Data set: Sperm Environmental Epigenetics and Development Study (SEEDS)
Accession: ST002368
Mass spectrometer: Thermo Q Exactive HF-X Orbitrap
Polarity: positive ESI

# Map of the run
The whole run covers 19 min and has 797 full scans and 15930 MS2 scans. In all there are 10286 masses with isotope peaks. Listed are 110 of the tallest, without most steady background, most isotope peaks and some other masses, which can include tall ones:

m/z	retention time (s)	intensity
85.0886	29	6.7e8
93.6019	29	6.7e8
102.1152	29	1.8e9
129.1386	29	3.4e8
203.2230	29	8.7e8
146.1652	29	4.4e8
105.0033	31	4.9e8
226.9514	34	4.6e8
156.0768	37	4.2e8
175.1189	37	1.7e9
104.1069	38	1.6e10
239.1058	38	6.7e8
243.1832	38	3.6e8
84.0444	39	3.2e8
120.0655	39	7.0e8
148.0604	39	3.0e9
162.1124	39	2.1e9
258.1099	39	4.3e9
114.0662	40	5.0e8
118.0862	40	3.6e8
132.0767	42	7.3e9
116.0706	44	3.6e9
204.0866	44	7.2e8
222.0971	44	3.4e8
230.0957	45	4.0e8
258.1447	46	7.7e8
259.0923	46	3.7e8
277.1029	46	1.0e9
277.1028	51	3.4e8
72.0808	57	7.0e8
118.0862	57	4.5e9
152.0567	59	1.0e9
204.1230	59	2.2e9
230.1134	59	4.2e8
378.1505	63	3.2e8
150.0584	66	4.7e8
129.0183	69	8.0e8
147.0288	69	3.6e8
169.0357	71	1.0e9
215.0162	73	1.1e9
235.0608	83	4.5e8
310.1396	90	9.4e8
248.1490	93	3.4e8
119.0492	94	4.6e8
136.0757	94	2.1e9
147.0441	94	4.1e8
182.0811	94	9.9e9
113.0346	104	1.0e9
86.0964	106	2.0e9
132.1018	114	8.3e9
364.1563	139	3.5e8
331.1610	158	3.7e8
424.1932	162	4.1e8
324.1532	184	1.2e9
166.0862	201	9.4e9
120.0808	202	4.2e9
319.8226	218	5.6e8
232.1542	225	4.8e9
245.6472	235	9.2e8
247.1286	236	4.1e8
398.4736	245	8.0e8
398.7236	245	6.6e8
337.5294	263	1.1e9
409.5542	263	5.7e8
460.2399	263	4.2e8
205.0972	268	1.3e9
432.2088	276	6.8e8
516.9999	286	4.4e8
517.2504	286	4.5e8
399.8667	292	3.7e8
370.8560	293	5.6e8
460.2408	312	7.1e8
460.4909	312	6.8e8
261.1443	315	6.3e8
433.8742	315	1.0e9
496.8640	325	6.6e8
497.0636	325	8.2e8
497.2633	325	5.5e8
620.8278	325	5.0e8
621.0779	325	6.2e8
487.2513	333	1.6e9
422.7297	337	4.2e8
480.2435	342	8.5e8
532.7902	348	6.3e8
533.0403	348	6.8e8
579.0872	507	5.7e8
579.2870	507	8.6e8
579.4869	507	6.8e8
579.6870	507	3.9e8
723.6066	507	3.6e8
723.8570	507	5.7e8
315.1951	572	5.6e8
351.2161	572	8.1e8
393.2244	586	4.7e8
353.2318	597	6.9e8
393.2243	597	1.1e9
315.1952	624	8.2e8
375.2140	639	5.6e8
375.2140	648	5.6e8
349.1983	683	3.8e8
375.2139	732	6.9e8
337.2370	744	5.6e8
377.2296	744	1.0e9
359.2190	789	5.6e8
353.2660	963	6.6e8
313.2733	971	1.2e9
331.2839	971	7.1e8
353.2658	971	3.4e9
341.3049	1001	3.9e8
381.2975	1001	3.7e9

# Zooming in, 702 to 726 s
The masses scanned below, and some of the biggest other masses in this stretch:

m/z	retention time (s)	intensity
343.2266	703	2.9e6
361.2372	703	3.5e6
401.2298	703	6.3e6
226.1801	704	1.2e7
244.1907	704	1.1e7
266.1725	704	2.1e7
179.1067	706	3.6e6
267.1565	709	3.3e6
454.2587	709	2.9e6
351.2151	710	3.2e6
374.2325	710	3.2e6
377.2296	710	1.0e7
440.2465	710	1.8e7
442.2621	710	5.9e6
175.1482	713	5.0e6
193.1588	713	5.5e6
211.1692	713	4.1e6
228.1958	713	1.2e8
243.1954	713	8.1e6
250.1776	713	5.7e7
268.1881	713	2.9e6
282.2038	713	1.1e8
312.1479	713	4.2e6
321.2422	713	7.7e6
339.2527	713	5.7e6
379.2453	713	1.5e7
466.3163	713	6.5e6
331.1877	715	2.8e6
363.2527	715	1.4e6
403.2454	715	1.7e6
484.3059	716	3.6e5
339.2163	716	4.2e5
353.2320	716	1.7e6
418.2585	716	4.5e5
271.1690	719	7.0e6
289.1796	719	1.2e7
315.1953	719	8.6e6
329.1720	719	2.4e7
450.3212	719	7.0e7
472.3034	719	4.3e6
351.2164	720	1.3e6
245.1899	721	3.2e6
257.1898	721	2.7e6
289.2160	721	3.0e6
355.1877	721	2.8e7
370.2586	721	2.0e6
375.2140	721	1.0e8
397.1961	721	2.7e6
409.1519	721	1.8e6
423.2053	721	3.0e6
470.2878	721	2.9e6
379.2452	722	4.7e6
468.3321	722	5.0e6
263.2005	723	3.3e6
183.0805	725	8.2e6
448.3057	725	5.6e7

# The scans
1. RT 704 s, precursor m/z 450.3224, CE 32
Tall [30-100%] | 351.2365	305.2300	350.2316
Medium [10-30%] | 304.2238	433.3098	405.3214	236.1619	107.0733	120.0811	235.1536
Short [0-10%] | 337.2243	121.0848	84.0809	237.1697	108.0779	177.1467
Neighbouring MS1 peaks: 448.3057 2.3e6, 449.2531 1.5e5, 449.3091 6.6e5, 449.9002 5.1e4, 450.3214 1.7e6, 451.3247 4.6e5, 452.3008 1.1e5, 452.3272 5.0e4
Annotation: Low-mass fragments fit 120.0811 C8H10N+, 84.0809 C5H10N+. Formula: undetermined. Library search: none.

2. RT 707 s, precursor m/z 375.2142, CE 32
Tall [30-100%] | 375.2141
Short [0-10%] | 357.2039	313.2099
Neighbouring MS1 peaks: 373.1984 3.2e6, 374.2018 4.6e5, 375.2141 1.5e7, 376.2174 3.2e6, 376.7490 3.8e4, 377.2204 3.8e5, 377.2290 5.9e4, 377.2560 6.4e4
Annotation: Best ion formula, uncertain: C20H32NaO5+.
Possible structures for C20H32O5 [M+Na]+ (probability):
Prostaglandin E2, CCCCCC(O)C=CC1C(O)CC(=O)C1CC=CCCCC(=O)O, p=0.17
PGI2, CCCCCC(O)C=CC1C(O)CC2OC(=CCCCC(=O)O)CC21, p=0.08
none of these, p=0.75
Peak formulas, by exact mass:
357.2039 C20H30NaO4+ (loss of H2O)
375.2141 C20H32NaO5+ precursor

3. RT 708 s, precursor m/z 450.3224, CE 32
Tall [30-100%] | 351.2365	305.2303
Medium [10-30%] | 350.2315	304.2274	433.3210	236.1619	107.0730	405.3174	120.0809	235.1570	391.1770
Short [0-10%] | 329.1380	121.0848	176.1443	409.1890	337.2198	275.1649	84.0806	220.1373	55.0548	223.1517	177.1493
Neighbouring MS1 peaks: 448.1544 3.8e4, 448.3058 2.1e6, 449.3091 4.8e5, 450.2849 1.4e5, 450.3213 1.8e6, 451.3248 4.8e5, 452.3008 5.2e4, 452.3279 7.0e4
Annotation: The ion is C26H44NO5+. A better scan would help confirm this.

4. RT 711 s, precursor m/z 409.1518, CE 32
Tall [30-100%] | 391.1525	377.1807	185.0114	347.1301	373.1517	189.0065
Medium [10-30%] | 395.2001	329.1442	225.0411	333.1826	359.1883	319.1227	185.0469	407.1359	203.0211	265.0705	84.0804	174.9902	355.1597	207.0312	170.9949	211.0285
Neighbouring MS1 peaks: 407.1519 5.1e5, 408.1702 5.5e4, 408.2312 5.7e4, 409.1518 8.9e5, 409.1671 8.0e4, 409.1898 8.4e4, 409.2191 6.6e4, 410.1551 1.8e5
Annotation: Low-mass fragments fit 84.0804 C5H10N+. Often a marker: 84.0804 (lysine or pipecolate immonium); isomers are possible. Formula: undetermined. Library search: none.

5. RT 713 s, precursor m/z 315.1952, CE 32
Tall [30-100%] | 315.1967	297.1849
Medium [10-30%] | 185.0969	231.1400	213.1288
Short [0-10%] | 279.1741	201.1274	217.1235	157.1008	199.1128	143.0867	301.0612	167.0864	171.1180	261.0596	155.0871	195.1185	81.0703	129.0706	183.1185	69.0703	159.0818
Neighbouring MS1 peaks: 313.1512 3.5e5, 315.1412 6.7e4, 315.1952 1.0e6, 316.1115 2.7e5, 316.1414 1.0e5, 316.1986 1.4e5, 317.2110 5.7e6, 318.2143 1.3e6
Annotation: The ion is C20H27O3+.
Possible structures for C20H28O4 [M+H-H2O]+ (probability):
PGB3 (LMFA03010141), CCC=CCC(O)C=CC1=C(CC=CCCCC(=O)O)C(=O)CC1, p=0.15
none of these, p=0.85
Peak formulas, by exact mass:
69.0703 C5H9+
81.0703 C6H9+
129.0706 C10H9+
157.1008 C12H13+
167.0864 C13H11+
185.0969 C13H13O+
199.1128 C14H15O+
201.1274 C14H17O+
279.1741 C20H23O+ (loss of 2 H2O)
297.1849 C20H25O2+ (loss of H2O)
315.1967 C20H27O3+ precursor

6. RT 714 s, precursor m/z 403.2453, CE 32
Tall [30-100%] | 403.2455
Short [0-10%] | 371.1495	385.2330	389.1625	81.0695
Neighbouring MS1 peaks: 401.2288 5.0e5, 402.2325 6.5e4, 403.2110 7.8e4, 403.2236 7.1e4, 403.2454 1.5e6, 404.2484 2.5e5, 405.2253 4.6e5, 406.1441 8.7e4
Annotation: Best ion formula, uncertain: C22H36NaO5+.

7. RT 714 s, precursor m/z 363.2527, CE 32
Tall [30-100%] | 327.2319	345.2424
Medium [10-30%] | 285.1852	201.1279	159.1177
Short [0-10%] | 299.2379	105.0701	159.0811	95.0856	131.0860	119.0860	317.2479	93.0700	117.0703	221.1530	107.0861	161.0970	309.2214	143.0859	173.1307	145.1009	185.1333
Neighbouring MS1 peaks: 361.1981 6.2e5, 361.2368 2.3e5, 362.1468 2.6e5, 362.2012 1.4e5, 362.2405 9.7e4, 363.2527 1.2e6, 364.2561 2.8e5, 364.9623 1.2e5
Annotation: The ion is C22H35O4+.
Peak formulas, by exact mass:
93.0700 C7H9+
95.0856 C7H11+
105.0701 C8H9+
119.0860 C9H11+
131.0860 C10H11+
159.0811 C11H11O+
159.1177 C12H15+
201.1279 C14H17O+
285.1852 C19H25O2+
299.2379 C21H31O+ (loss of CH2O2 + H2O)
317.2479 C21H33O2+ (loss of CH2O2)
327.2319 C22H31O2+ (loss of 2 H2O)
345.2424 C22H33O3+ (loss of H2O)

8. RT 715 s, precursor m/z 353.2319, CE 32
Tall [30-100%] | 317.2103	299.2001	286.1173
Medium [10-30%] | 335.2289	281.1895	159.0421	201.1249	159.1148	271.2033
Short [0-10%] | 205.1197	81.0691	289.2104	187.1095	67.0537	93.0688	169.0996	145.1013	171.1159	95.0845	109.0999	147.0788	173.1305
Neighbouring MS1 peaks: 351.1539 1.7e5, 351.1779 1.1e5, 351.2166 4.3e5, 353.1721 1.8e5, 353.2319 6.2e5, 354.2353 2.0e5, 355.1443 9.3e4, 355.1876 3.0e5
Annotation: The ion is C20H33O5+. Another ion of the same compound would help confirm this.
Peak formulas, by exact mass:
67.0537 C5H7+
81.0691 C6H9+
145.1013 C11H13+
281.1895 C20H25O+
299.2001 C20H27O2+ (loss of 3 H2O)
317.2103 C20H29O3+ (loss of 2 H2O)

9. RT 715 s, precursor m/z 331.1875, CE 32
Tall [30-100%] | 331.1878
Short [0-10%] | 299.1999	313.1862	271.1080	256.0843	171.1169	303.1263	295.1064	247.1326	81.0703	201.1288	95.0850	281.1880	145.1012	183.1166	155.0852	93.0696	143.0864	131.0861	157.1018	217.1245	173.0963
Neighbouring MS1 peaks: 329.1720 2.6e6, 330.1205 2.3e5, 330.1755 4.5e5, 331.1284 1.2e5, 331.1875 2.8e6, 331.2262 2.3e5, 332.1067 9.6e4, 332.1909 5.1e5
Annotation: Best ion formula, uncertain: C18H28NaO4+. A better scan would help confirm this.

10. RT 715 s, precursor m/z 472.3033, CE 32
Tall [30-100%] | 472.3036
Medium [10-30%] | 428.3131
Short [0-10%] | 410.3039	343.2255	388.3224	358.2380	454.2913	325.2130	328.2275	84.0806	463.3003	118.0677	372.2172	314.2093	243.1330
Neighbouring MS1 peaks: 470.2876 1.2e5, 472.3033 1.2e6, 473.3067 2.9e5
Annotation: Likely formula C26H43NO5 ([M+Na]+, ion C26H43NNaO5+).
Peak formulas, by exact mass:
84.0806 C5H10N+
325.2130 C20H30NaO2+
328.2275 C21H30NO2+
343.2255 C20H32NaO3+
358.2380 C22H32NO3+
388.3224 C25H42NO2+ (loss of CHNaO3)
410.3039 C25H41NNaO2+ (loss of CH2O3)
428.3131 C25H43NNaO3+ (loss of CO2)
472.3036 C26H43NNaO5+ precursor

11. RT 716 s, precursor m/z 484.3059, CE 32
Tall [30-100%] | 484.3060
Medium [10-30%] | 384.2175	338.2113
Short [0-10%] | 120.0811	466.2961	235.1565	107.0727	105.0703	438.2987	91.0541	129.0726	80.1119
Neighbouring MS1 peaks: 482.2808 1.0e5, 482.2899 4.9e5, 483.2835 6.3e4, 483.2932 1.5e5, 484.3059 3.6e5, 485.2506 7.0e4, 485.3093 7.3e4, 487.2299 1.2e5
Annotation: Best ion formula, uncertain: C29H42NO5+.
Peak formulas, by exact mass:
91.0541 C7H7+
105.0703 C8H9+
107.0727 C7H9N+•
120.0811 C8H10N+
235.1565 C14H21NO2+•
338.2113 C22H28NO2+
384.2175 C23H30NO4+
466.2961 C29H40NO4+ (loss of H2O)
484.3060 C29H42NO5+ precursor

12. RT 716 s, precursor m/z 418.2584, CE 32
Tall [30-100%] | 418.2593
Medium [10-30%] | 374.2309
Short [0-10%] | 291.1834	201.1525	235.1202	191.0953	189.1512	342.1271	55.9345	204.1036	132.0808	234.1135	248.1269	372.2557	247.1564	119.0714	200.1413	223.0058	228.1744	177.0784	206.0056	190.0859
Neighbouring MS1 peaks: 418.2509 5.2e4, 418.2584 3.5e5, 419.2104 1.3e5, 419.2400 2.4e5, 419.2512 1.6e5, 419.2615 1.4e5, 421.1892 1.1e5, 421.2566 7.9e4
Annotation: Low-mass fragments fit 132.0808 C9H10N+. Formula: undetermined. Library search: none.

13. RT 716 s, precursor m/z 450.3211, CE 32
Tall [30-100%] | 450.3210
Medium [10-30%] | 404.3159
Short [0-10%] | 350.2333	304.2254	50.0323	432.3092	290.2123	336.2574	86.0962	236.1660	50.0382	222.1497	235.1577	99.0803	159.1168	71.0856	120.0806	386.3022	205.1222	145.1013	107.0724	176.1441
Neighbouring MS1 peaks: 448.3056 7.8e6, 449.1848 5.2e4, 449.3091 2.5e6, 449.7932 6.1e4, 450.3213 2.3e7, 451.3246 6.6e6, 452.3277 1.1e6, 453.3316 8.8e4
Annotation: Elutes with scan 10, and together they fit one molecule, C26H43NO5, as [M+Na]+ there and [M+H]+ here. The ion is then C26H44NO5+.
Peak formulas, by exact mass:
71.0856 C5H11+
86.0962 C5H12N+
99.0803 C6H11O+
120.0806 C8H10N+
145.1013 C11H13+
159.1168 C12H15+
176.1441 C12H18N+
205.1222 C13H17O2+
222.1497 C13H20NO2+
290.2123 C18H28NO2+
350.2333 C20H32NO4+
404.3159 C25H42NO3+ (loss of CH2O2)
450.3210 C26H44NO5+ precursor

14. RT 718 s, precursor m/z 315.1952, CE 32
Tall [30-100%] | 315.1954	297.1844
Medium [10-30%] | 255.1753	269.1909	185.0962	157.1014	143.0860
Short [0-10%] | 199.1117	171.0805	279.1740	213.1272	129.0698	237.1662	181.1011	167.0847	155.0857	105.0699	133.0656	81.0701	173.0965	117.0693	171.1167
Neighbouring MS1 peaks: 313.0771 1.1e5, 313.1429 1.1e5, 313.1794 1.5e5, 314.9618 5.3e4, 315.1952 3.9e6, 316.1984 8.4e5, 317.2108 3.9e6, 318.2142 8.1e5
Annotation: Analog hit: Prostaglandin E2 | CCCCCC(O)C=CC1C(O)CC(=O)C1CC=CCCCC(=O)O | [M+H-2H2O]+ | delta -2.0157 | -H2. 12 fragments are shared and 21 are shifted. Ion formula C20H27O3+. The link is tentative.
Peak formulas, by exact mass:
81.0701 C6H9+
105.0699 C8H9+
117.0693 C9H9+
129.0698 C10H9+
133.0656 C9H9O+
143.0860 C11H11+
155.0857 C12H11+
157.1014 C12H13+
167.0847 C13H11+
171.0805 C12H11O+
173.0965 C12H13O+
181.1011 C14H13+
185.0962 C13H13O+
199.1117 C14H15O+
213.1272 C15H17O+
255.1753 C18H23O+ (loss of C2H4O2)
269.1909 C19H25O+ (loss of CH2O2)
279.1740 C20H23O+ (loss of 2 H2O)
297.1844 C20H25O2+ (loss of H2O)
315.1954 C20H27O3+ precursor

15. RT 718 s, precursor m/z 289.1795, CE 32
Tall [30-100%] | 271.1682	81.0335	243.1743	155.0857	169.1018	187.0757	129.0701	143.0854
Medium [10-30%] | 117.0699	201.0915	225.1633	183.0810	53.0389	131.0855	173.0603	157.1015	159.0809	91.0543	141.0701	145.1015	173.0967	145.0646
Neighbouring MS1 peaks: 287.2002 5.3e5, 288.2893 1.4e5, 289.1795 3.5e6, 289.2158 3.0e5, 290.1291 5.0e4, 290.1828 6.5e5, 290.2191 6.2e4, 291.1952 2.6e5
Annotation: The ion is C18H25O3+.
Peak formulas, by exact mass:
53.0389 C4H5+
81.0335 C5H5O+
91.0543 C7H7+
117.0699 C9H9+
129.0701 C10H9+
131.0855 C10H11+
141.0701 C11H9+
143.0854 C11H11+
145.0646 C10H9O+
145.1015 C11H13+
155.0857 C12H11+
157.1015 C12H13+
159.0809 C11H11O+
169.1018 C13H13+
173.0603 C11H9O2+
173.0967 C12H13O+
187.0757 C12H11O2+
201.0915 C13H13O2+ (loss of C5H12O)
225.1633 C17H21+ (loss of CH2O2 + H2O)
243.1743 C17H23O+ (loss of CH2O2)

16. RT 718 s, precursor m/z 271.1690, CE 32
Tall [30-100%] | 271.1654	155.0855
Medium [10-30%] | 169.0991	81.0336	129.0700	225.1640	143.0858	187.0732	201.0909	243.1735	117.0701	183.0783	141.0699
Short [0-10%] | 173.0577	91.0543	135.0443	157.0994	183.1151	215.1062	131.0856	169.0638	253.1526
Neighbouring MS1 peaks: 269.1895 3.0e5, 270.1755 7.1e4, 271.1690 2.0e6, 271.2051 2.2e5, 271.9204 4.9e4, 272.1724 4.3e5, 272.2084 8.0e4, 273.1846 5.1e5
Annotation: Neutral losses: CO to 243.1735, CH2O2 to 225.1640, C4H8 to 215.1062. Low-mass fragments fit 155.0855 C12H11+, 143.0858 C11H11+, 141.0699 C11H9+, 131.0856 C10H11+, 129.0700 C10H9+, 117.0701 C9H9+, 91.0543 C7H7+, 81.0336 C5H5O+. Often a marker: 91.0543 (benzyl or tropylium); isomers are possible. Formula: undetermined. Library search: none.

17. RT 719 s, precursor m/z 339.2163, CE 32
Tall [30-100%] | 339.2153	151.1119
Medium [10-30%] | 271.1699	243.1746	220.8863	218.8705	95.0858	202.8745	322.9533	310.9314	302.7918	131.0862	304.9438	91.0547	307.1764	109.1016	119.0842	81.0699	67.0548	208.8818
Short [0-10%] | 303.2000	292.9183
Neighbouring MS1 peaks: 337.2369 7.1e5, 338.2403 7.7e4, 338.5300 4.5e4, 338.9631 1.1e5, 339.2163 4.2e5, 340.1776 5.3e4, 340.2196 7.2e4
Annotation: The ion is C19H31O5+.
Peak formulas, by exact mass:
67.0548 C5H7+
81.0699 C6H9+
91.0547 C7H7+
95.0858 C7H11+
109.1016 C8H13+
131.0862 C10H11+
151.1119 C10H15O+
243.1746 C17H23O+
271.1699 C18H23O2+
339.2153 C19H31O5+ precursor

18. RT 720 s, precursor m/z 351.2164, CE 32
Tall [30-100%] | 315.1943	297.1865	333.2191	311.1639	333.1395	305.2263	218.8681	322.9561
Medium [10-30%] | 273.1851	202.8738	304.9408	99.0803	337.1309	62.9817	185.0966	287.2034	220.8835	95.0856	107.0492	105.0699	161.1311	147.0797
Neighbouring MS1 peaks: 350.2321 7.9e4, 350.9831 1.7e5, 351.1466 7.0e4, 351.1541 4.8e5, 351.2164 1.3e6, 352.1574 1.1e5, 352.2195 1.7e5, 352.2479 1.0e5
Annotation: Low-mass fragments fit 107.0492 C7H7O+, 105.0699 C8H9+, 99.0803 C6H11O+, 95.0856 C7H11+. Formula: undetermined. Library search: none.

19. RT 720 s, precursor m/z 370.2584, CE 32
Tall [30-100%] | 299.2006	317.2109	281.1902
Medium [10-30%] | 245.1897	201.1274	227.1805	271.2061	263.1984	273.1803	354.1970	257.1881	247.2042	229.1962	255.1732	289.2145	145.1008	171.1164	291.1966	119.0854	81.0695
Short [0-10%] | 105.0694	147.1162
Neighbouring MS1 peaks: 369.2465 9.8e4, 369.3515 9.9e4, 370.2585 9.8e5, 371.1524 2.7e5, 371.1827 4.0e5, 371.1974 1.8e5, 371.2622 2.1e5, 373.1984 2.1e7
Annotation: This mass peaks at the same time as that of scan 2, and the two masses fit one molecule, C20H32O5, as [M+Na]+ there and [M+NH4]+ here. [M+NH4]+ of C20H32O5; probably Prostaglandin E2, CCCCCC(O)C=CC1C(O)CC(=O)C1CC=CCCCC(=O)O or a near isomer.
Possible structures for C20H32O5 [M+NH4]+ (probability):
Prostaglandin E2, CCCCCC(O)C=CC1C(O)CC(=O)C1CC=CCCCC(=O)O, p=0.49
CCCCCC=CCC1C(=O)CC(O)C1C=CC(O)CCCC(=O)O, p=0.09
none of these, p=0.42
Peak formulas, by exact mass:
81.0695 C6H9+
105.0694 C8H9+
119.0854 C9H11+
145.1008 C11H13+
147.1162 C11H15+
171.1164 C13H15+
201.1274 C14H17O+
227.1805 C17H23+
229.1962 C17H25+
245.1897 C17H25O+
271.2061 C19H27O+
281.1902 C20H25O+
291.1966 C18H27O3+
299.2006 C20H27O2+
317.2109 C20H29O3+ (loss of 2 H2O + NH3)

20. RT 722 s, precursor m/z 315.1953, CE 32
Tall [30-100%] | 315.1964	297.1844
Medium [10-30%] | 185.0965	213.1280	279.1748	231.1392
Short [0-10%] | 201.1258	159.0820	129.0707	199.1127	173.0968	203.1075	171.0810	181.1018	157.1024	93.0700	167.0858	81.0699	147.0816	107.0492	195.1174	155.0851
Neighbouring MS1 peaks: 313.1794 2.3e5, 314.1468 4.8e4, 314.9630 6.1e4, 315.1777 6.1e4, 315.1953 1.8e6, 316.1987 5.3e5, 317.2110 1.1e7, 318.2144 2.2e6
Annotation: The ion is C20H27O3+.
Peak formulas, by exact mass:
81.0699 C6H9+
93.0700 C7H9+
107.0492 C7H7O+
129.0707 C10H9+
155.0851 C12H11+
167.0858 C13H11+
171.0810 C12H11O+
173.0968 C12H13O+
181.1018 C14H13+
185.0965 C13H13O+
195.1174 C15H15+
199.1127 C14H15O+
203.1075 C13H15O2+
213.1280 C15H17O+
279.1748 C20H23O+ (loss of 2 H2O)
297.1844 C20H25O2+ (loss of H2O)
315.1964 C20H27O3+ precursor

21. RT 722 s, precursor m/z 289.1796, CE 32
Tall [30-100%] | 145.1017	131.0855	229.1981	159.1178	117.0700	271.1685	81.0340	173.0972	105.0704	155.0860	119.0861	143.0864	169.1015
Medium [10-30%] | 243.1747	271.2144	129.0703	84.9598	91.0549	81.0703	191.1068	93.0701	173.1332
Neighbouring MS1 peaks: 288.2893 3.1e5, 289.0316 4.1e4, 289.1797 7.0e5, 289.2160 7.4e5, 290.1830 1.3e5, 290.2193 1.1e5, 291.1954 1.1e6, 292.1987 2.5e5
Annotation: The ion is C18H25O3+.
Peak formulas, by exact mass:
81.0340 C5H5O+
81.0703 C6H9+
91.0549 C7H7+
93.0701 C7H9+
105.0704 C8H9+
117.0700 C9H9+
119.0861 C9H11+
129.0703 C10H9+
131.0855 C10H11+
143.0864 C11H11+
145.1017 C11H13+
155.0860 C12H11+
159.1178 C12H15+
169.1015 C13H13+
173.0972 C12H13O+
173.1332 C13H17+
191.1068 C12H15O2+ (loss of C6H10O)
243.1747 C17H23O+ (loss of CH2O2)
271.1685 C18H23O2+ (loss of H2O)

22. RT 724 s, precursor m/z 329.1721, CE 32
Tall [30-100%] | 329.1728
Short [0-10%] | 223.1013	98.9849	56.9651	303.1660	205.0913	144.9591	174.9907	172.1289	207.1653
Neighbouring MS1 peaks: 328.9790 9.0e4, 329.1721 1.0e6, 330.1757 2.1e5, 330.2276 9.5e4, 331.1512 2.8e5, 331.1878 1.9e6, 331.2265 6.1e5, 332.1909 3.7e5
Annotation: Best ion formula, uncertain: C18H26NaO4+. A better scan would help confirm this.

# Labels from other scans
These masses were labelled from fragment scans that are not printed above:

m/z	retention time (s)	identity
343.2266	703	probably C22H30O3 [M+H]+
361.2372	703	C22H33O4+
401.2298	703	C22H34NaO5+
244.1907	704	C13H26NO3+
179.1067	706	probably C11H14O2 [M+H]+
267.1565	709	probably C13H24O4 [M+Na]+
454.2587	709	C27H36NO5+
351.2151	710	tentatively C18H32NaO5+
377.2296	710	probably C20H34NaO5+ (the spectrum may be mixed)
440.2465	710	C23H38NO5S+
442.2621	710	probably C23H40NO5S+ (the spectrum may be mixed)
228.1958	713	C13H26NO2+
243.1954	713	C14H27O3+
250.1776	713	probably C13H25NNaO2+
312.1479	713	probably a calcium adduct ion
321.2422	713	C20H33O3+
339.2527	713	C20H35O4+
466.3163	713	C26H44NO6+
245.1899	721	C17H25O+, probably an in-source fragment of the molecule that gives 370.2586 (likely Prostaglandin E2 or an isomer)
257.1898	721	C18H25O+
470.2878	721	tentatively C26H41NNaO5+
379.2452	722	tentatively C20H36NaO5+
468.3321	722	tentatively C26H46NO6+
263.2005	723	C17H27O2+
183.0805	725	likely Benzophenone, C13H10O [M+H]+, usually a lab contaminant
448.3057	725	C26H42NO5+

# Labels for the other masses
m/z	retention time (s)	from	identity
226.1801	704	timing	probably [M+H-H2O]+ of the molecule that gives 244.1907 (C13H25NO3)
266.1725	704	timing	probably [M+Na]+ of the molecule that gives 244.1907 (C13H25NO3)
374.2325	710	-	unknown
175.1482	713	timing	probably [M+H-2H2O]+ of the molecule that gives 228.1958 (C13H22O2)
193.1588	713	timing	probably [M+H-H2O]+ of the molecule that gives 228.1958 (C13H22O2)
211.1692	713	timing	probably [M+H]+ of the molecule that gives 228.1958 (C13H22O2)
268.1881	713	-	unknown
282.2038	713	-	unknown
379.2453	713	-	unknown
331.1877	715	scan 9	tentatively C18H28NaO4+
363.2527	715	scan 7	C22H35O4+
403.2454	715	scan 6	tentatively C22H36NaO5+
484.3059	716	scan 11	tentatively C29H42NO5+
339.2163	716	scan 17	C19H31O5+
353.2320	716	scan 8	probably C20H33O5+
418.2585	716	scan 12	unknown
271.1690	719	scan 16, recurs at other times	unknown (perhaps background, or a peak's tail)
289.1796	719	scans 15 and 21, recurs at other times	C18H25O3+ (perhaps background, or a peak's tail)
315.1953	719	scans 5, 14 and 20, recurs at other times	C20H27O3+ (perhaps background, or a peak's tail)
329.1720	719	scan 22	tentatively C18H26NaO4+
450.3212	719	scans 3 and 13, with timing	probably [M+H]+ of the molecule that gives 472.3034 (C26H43NO5)
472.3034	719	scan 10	probably C26H43NO5 [M+Na]+
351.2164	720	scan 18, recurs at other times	unknown (perhaps background, or a peak's tail)
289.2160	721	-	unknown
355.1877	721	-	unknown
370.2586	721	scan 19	likely Prostaglandin E2 or an isomer, C20H32O5 [M+NH4]+
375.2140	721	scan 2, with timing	probably [M+Na]+ of the molecule that gives 370.2586 (likely Prostaglandin E2 or an isomer)
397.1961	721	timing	probably [M+2Na-H]+ of the molecule that gives 370.2586 (likely Prostaglandin E2 or an isomer)
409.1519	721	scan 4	unknown
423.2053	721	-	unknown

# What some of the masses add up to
- At 704 s, 3 masses probably come from one molecule, C13H25NO3: 244.1907 [M+H]+, 266.1725 [M+Na]+ and 226.1801 [M+H-H2O]+.
- At 713 s, 4 masses probably come from one molecule, C13H22O2: 228.1958 [M+NH4]+, 211.1692 [M+H]+, 193.1588 [M+H-H2O]+ and 175.1482 [M+H-2H2O]+.
- At 719 s, 2 masses probably come from one molecule, C26H43NO5: 472.3034 [M+Na]+ and 450.3212 [M+H]+.
- At 721 s, 4 masses probably come from one molecule, likely Prostaglandin E2 or an isomer (C20H32O5): 370.2586 [M+NH4]+, 375.2140 [M+Na]+, 397.1961 [M+2Na-H]+ and 245.1899 fragment.